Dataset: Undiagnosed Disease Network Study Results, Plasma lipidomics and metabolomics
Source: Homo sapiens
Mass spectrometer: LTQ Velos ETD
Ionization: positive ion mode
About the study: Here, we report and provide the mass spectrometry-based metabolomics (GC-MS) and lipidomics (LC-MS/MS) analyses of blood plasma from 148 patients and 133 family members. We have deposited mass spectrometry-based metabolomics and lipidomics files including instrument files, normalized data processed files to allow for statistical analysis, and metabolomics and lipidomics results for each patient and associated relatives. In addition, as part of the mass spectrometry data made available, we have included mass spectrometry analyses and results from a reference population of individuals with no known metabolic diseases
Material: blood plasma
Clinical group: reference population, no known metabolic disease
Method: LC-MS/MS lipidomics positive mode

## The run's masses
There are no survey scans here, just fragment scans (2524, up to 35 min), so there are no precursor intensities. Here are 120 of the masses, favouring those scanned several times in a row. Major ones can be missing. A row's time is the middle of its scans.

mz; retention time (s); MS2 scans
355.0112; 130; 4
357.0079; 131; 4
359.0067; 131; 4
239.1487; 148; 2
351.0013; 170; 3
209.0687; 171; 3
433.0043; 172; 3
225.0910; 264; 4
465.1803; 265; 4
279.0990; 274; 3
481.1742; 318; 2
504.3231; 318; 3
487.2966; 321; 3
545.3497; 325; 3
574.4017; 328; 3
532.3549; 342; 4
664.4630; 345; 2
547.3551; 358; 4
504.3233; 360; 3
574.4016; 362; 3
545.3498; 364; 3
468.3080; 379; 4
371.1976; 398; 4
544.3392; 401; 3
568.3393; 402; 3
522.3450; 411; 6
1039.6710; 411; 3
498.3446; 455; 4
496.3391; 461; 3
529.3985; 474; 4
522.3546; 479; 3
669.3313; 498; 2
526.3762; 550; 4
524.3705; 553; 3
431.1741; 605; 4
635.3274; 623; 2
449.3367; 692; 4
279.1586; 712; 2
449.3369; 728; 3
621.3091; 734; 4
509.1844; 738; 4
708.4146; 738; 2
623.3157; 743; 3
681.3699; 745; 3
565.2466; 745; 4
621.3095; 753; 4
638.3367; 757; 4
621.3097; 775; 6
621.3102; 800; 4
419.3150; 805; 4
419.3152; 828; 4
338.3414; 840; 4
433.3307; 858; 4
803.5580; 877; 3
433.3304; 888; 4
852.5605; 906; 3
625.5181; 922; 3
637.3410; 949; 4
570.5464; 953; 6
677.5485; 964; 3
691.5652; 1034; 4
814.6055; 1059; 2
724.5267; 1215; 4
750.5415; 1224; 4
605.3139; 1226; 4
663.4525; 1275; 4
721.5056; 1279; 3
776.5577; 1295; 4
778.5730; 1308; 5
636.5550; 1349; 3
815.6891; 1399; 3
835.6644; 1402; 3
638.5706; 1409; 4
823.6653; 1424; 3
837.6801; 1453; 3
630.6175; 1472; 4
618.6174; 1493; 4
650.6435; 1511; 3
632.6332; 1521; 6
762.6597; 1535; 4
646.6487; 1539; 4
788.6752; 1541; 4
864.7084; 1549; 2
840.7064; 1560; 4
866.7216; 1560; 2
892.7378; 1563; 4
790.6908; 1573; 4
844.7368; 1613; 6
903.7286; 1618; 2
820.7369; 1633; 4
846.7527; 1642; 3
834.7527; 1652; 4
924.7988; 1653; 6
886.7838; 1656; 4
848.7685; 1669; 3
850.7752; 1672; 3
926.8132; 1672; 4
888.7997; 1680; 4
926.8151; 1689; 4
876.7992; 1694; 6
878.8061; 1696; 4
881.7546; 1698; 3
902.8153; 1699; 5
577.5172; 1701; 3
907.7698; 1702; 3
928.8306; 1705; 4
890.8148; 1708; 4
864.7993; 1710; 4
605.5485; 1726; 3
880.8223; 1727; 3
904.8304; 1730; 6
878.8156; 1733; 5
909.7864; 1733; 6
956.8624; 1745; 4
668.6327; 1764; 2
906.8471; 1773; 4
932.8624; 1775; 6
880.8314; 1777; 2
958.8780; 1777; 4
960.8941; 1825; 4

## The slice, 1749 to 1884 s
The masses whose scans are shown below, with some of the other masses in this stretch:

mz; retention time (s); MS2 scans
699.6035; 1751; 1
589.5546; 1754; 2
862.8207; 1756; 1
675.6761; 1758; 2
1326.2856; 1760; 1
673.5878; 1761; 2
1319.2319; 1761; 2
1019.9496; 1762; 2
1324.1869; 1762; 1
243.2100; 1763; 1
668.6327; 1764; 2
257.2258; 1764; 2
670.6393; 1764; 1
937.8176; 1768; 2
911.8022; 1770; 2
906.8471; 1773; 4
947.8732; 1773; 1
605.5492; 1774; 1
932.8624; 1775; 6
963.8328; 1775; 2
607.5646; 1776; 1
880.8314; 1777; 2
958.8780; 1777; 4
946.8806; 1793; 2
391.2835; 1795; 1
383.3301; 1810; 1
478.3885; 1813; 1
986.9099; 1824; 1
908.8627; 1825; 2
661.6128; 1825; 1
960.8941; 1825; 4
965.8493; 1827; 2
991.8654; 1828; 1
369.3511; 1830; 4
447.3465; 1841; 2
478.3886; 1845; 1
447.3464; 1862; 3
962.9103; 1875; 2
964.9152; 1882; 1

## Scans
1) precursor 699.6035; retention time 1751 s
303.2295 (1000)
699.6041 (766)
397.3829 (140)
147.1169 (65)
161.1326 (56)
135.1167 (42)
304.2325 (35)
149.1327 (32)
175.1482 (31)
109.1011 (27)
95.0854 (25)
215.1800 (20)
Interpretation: Likely SE 29:1/18:2, CCCCCC=CCC=CCCCCCCCC(=O)OC1CCC2(C)C(=CCC3C2CCC2(C)C(C(C)CCC(CC)C(C)C)CCC32)C1 or a close isomer (C47H80O2, [M+Na]+). Confidence 0.79. Class: Steroids and steroid derivatives.
Peaks: 135.1167: C10H15+ | 147.1169: C11H15+ | 161.1326: C12H17+ | 303.2295: C18H32NaO2+ | 397.3829: C29H49+ | 699.6041: C47H80NaO2+ precursor

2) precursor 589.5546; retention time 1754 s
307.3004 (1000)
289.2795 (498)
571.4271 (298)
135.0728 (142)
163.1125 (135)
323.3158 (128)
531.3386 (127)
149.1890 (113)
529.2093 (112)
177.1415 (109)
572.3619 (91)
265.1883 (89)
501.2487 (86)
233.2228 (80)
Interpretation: Best ion formula, uncertain: C39H73O3+.

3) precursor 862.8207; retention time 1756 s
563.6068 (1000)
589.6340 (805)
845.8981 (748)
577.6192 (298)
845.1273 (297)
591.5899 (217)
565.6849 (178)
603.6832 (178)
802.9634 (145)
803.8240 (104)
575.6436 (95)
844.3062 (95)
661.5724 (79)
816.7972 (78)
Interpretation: Best ion formula, uncertain: C55H108NO5+.

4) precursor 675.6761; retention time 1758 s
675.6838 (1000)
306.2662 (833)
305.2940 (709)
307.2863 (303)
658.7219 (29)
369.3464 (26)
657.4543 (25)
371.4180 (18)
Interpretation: Formula candidates: C44H87N2O2+ 0.55. The first would be C44H86N2O2 as [M+H]+. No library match.

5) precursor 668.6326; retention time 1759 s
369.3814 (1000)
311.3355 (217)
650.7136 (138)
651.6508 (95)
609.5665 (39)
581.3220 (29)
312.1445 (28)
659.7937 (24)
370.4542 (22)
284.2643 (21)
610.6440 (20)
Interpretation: Best ion formula, uncertain: C45H82NO2+. This scan alone may not settle the call. Much of the strong signal is not assigned to this ion.

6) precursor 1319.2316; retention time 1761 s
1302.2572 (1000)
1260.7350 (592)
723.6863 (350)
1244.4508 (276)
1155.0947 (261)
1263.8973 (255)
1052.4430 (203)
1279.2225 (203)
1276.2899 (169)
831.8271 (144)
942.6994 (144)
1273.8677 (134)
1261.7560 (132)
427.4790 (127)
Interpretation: Best ion formula, uncertain: C90H160NO4+. Another ion of the same compound would help confirm this. Much of the strong signal is not assigned to this ion.

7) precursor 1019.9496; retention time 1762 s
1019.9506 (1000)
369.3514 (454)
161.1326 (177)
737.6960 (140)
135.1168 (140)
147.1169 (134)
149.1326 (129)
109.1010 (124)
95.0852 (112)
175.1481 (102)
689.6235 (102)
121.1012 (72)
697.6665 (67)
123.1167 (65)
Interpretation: Likely formula C72H122O2 ([M+H]+, ion C72H123O2+). This scan alone may not settle the call. Confidence 0.71.
Ranked candidates for C72H122O2 [M+H]+: CC(C)CCCC(C)C1CCC2C3CC=C4CC(CCCCCCCCC=CCCCCCCCC(=O)OC5CCC6(C)C(=CCC7C6CCC6(C)C(C(C)CCCC(C)C)CCC76)C5)CCC4(C)C3CCC12C, p=25% | none of these, p=75%
Peaks: 95.0852: C7H11+ | 109.1010: C8H13+ | 121.1012: C9H13+ | 123.1167: C9H15+ | 135.1168: C10H15+ | 147.1169: C11H15+ | 149.1326: C11H17+ | 161.1326: C12H17+ | 175.1481: C13H19+ | 369.3514: C27H45+ | 689.6235: C48H81O2+ | 697.6665: C51H85+ | 737.6960: C54H89+ | 1019.9506: C72H123O2+ precursor

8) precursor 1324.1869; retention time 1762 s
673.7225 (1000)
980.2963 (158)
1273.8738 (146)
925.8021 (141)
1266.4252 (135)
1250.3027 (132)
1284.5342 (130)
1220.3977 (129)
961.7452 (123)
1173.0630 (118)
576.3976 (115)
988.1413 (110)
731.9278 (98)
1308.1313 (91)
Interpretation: Best ion formula, uncertain: C90H156NaO4+. Another ion of the same compound would help confirm this. Much of the strong signal is not assigned to this ion.

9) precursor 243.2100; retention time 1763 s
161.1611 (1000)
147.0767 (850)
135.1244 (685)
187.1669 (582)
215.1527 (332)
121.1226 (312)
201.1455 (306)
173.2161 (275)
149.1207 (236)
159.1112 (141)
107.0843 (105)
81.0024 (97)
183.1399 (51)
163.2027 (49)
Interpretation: Ion formula C18H27+; adduct and structure open. This scan alone may not settle the call. Much of the strong signal is not assigned to this ion.

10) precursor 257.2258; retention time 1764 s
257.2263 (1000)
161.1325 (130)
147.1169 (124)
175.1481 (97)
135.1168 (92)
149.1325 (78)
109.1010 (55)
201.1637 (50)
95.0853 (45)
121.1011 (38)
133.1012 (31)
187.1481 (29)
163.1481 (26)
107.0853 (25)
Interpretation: Ion formula C19H29+; adduct and structure open. Confidence 1.00. Class: Steroids and steroid derivatives.
Peaks: 95.0853: C7H11+ | 107.0853: C8H11+ | 109.1010: C8H13+ | 121.1011: C9H13+ | 133.1012: C10H13+ | 135.1168: C10H15+ | 147.1169: C11H15+ | 149.1325: C11H17+ | 161.1325: C12H17+ | 163.1481: C12H19+ | 175.1481: C13H19+ | 187.1481: C14H19+ | 201.1637: C15H21+ | 257.2263: C19H29+ precursor

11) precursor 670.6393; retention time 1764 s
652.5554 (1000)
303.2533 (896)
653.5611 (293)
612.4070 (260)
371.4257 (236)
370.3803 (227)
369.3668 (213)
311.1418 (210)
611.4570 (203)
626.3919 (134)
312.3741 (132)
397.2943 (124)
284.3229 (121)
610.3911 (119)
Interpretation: Best ion formula, uncertain: C45H82NO2+. What was isolated is the M+2 isotope of that ion.

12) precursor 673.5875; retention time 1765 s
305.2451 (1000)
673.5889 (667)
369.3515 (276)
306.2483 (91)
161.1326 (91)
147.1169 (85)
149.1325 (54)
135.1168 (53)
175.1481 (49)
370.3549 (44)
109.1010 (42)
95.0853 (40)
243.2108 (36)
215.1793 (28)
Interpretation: Likely formula C45H78O2 ([M+Na]+, ion C45H78NaO2+). Confidence 0.97. Class: Steroids and steroid derivatives.
Peaks: 95.0853: C7H11+ | 109.1010: C8H13+ | 135.1168: C10H15+ | 147.1169: C11H15+ | 149.1325: C11H17+ | 161.1326: C12H17+ | 175.1481: C13H19+ | 305.2451: C18H34NaO2+ | 369.3515: C27H45+ | 673.5889: C45H78NaO2+ precursor

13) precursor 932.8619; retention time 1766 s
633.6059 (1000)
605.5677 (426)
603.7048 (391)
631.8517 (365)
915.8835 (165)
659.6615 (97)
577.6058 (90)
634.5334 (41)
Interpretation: Best ion formula, uncertain: C59H114NO6+.

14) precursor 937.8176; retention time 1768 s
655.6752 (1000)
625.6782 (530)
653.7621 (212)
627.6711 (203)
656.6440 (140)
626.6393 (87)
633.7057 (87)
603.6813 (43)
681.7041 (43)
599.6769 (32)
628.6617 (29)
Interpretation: Likely formula C59H110O6 ([M+Na]+, ion C59H110NaO6+). This scan alone may not settle the call. Confidence 0.87.
Peaks: 603.6813: C43H87+

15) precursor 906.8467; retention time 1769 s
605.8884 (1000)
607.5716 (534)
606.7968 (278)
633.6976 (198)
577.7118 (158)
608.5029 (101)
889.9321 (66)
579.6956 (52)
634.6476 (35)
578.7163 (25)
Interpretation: Ion formula C57H112NO6+; adduct and structure open. This scan alone may not settle the call.

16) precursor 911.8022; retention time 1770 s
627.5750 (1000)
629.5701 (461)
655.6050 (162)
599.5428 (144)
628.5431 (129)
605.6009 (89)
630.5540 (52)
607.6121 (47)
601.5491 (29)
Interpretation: Ion formula C57H108NaO6+; adduct and structure open. This scan alone may not settle the call.

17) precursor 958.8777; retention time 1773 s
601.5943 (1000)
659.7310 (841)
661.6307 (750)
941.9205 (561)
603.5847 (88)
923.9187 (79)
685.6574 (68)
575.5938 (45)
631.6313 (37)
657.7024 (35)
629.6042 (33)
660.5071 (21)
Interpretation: Best ion formula, uncertain: C61H116NO6+. This scan alone may not settle the call.

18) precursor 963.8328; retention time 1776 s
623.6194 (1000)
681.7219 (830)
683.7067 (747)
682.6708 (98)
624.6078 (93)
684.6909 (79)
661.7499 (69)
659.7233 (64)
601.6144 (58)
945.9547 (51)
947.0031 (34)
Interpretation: Ion formula C61H112NaO6+; adduct and structure open. Confidence 0.97. Class: Glycerolipids. This scan alone may not settle the call.

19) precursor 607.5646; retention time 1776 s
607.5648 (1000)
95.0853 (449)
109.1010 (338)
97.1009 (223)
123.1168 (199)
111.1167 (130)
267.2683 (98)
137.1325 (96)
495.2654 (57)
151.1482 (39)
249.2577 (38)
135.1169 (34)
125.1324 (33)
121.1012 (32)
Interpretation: Ion formula C39H75O4+; adduct and structure open. Confidence 1.00. Class: Glycerolipids.
Peaks: 95.0853: C7H11+ | 97.1009: C7H13+ | 109.1010: C8H13+ | 111.1167: C8H15+ | 121.1012: C9H13+ | 123.1168: C9H15+ | 125.1324: C9H17+ | 135.1169: C10H15+ | 137.1325: C10H17+ | 151.1482: C11H19+ | 249.2577: C18H33+ | 267.2683: C18H35O+ | 607.5648: C39H75O4+ precursor

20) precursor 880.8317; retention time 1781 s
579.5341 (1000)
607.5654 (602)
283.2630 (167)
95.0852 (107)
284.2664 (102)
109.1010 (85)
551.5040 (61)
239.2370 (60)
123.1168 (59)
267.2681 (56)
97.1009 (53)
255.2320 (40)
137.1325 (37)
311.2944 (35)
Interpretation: Lipid: TG 52:0 (C55H106O6, [M+NH4]+). Sum composition; the individual chains are not resolved.
Peaks: 95.0852: C7H11+ | 97.1009: C7H13+ | 109.1010: C8H13+ | 123.1168: C9H15+ | 239.2370: C16H31O+ | 267.2681: C18H35O+ | 283.2630: C18H35O2+ | 551.5040: C35H67O4+ | 579.5341: C37H71O4+ | 607.5654: C39H75O4+

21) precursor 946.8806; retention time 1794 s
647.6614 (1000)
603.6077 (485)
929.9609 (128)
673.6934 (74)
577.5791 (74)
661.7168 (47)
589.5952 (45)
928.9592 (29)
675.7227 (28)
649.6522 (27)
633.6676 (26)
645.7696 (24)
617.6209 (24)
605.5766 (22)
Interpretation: Ion formula C60H116NO6+; adduct and structure open. This scan alone may not settle the call.

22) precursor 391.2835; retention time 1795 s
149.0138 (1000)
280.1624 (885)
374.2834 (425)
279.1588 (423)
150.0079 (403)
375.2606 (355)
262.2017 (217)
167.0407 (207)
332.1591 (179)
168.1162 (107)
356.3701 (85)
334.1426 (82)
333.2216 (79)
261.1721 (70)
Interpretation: Likely formula C24H38O4 ([M+H]+, ion C24H39O4+). Much of the strong signal is not assigned to this ion.

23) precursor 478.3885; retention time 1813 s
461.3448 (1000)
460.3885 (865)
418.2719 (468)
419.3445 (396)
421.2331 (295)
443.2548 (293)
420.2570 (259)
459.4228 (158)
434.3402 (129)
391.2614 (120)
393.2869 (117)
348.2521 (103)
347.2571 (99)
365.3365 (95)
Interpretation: Best ion formula, uncertain: C29H52NO4+.

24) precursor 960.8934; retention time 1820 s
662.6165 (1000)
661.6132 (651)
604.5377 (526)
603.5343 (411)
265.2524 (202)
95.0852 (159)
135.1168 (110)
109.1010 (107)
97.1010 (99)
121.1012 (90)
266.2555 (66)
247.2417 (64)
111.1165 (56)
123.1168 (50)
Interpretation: Level 3: TG 58:2 | C61H114O6 | [M+NH4]+.
Peaks: 95.0852: C7H11+ | 97.1010: C7H13+ | 109.1010: C8H13+ | 111.1165: C8H15+ | 121.1012: C9H13+ | 123.1168: C9H15+ | 135.1168: C10H15+ | 247.2417: C18H31+ | 265.2524: C18H33O+ | 603.5343: C39H71O4+ | 661.6132: C43H81O4+

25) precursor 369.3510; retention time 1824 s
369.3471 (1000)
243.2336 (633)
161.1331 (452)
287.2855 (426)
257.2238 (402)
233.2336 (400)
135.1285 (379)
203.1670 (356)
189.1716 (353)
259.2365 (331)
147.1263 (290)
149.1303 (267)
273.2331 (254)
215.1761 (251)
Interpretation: Low-mass fragments fit 161.1331 C12H17+. No formula scored well. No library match.

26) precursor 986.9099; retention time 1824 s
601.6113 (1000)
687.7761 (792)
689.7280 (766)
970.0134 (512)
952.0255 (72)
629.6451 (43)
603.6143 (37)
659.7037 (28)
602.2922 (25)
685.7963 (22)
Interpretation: Best ion formula, uncertain: C63H120NO6+.

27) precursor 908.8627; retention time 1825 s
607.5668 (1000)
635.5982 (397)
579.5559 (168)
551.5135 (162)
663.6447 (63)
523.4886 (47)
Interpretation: Lipid: TG 54:0 (C57H110O6, [M+NH4]+). Only the total of carbons and double bonds is known.
Peaks: 607.5668: C39H75O4+ | 635.5982: C41H79O4+

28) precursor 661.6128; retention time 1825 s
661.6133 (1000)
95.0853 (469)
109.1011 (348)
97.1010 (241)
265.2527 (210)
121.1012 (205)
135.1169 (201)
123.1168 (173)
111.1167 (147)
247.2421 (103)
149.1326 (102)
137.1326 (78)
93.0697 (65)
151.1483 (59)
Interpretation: Best ion formula, uncertain: C43H81O4+. Confidence 0.56.
Peaks: 93.0697: C7H9+ | 95.0853: C7H11+ | 97.1010: C7H13+ | 109.1011: C8H13+ | 111.1167: C8H15+ | 121.1012: C9H13+ | 123.1168: C9H15+ | 135.1169: C10H15+ | 137.1326: C10H17+ | 149.1326: C11H17+ | 151.1483: C11H19+ | 247.2421: C18H31+ | 265.2527: C18H33O+ | 661.6133: C43H81O4+ precursor

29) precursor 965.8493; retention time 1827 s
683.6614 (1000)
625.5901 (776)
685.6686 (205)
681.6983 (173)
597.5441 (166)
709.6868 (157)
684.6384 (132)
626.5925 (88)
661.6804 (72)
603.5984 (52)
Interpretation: Comes out with scan 24, and together they fit one molecule, C61H114O6, as [M+NH4]+ there and [M+Na]+ here. That would make the ion C61H114NaO6+.

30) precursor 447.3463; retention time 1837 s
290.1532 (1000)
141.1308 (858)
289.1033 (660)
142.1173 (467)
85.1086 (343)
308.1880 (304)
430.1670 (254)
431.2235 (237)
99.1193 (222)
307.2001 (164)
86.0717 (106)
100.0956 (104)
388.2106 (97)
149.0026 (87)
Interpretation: Best ion formula, uncertain: C28H47O4+. This scan alone may not settle the call. Much of the strong signal is not assigned to this ion.

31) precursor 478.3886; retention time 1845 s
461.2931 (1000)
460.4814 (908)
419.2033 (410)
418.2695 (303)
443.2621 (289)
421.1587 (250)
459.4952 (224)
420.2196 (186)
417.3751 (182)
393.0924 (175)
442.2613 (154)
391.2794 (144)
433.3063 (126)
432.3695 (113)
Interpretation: Best ion formula, uncertain: C29H52NO4+.

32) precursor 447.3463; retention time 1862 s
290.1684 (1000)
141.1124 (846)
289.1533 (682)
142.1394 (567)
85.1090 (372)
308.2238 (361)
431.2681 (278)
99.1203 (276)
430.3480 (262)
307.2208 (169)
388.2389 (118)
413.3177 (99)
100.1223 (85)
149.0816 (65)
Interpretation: Best ion formula, uncertain: C28H47O4+. This scan alone may not settle the call. Much of the strong signal is not assigned to this ion.

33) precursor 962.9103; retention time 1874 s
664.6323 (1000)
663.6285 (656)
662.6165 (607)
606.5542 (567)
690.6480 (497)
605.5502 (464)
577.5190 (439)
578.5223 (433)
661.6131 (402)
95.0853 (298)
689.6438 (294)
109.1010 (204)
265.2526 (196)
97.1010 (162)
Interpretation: triacylglycerol; TG 58:1; C61H116O6; [M+NH4]+.
Peaks: 95.0853: C7H11+ | 97.1010: C7H13+ | 109.1010: C8H13+ | 265.2526: C18H33O+ | 577.5190: C37H69O4+ | 605.5502: C39H73O4+ | 661.6131: C43H81O4+ | 663.6285: C43H83O4+ | 689.6438: C45H85O4+

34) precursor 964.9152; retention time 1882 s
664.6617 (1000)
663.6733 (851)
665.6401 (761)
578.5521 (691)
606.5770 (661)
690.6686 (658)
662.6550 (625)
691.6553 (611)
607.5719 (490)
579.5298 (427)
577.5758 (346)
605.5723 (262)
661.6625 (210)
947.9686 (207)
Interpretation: Best ion formula, uncertain: C61H120NO6+. What was isolated is the M+2 isotope of that ion.

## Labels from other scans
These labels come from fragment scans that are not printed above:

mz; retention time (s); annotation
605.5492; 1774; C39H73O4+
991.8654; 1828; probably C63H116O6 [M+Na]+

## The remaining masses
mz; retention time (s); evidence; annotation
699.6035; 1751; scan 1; likely SE 29:1/18:2 or an isomer, C47H80O2 [M+Na]+
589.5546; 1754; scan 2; tentatively C39H73O3+
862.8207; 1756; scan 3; tentatively C55H108NO5+
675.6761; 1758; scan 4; unknown
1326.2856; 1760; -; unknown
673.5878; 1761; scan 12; probably C45H78O2 [M+Na]+
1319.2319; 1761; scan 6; tentatively C90H160NO4+ (the spectrum may be mixed)
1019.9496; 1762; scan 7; probably C72H122O2 [M+H]+
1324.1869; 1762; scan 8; tentatively C90H156NaO4+ (the spectrum may be mixed)
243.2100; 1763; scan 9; probably C18H27+ (the spectrum may be mixed)
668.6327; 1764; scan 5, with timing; probably [M+NH4]+ of the molecule that gives 673.5878 (C45H78O2)
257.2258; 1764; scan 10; C19H29+
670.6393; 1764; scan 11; perhaps an isotope peak of C45H82NO2+
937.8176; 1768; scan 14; probably C59H110O6 [M+Na]+
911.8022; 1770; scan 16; probably C57H108NaO6+
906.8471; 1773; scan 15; probably C57H112NO6+
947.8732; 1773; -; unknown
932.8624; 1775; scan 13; tentatively C59H114NO6+
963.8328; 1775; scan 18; probably C61H112NaO6+
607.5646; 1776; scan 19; C39H75O4+
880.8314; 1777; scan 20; TG 52:0, C55H106O6 [M+NH4]+
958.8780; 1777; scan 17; tentatively C61H116NO6+
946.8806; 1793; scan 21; probably C60H116NO6+
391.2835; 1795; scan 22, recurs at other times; probably C24H38O4 [M+H]+ (the spectrum may be mixed) (perhaps background, or a peak's tail)
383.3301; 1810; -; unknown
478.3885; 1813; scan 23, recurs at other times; tentatively C29H52NO4+ (perhaps background, or a peak's tail)
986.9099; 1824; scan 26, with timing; probably [M+NH4]+ of the molecule that gives 991.8654 (C63H116O6)
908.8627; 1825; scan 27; TG 54:0, C57H110O6 [M+NH4]+
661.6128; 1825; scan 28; tentatively C43H81O4+
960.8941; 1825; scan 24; TG 58:2, C61H114O6 [M+NH4]+
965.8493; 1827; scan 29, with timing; probably [M+Na]+ of the molecule that gives 960.8941 (TG 58:2)
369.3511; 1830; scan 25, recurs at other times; unknown (perhaps background, or a peak's tail)
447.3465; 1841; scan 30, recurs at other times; tentatively C28H47O4+ (the spectrum may be mixed) (perhaps background, or a peak's tail)
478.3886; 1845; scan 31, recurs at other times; tentatively C29H52NO4+ (perhaps background, or a peak's tail)
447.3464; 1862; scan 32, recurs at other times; tentatively C28H47O4+ (the spectrum may be mixed) (perhaps background, or a peak's tail)
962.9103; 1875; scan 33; TG 58:1, C61H116O6 [M+NH4]+
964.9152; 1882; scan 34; perhaps an isotope peak of C61H120NO6+

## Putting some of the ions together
- At 1761 s, 2 masses probably come from one molecule, C45H78O2: 673.5878 [M+Na]+ and 668.6327 [M+NH4]+.
- At 1825 s, 2 masses probably come from one molecule, TG 58:2 (C61H114O6): 960.8941 [M+NH4]+ and 965.8493 [M+Na]+.
- At 1828 s, 2 masses probably come from one molecule, C63H116O6: 991.8654 [M+Na]+ and 986.9099 [M+NH4]+.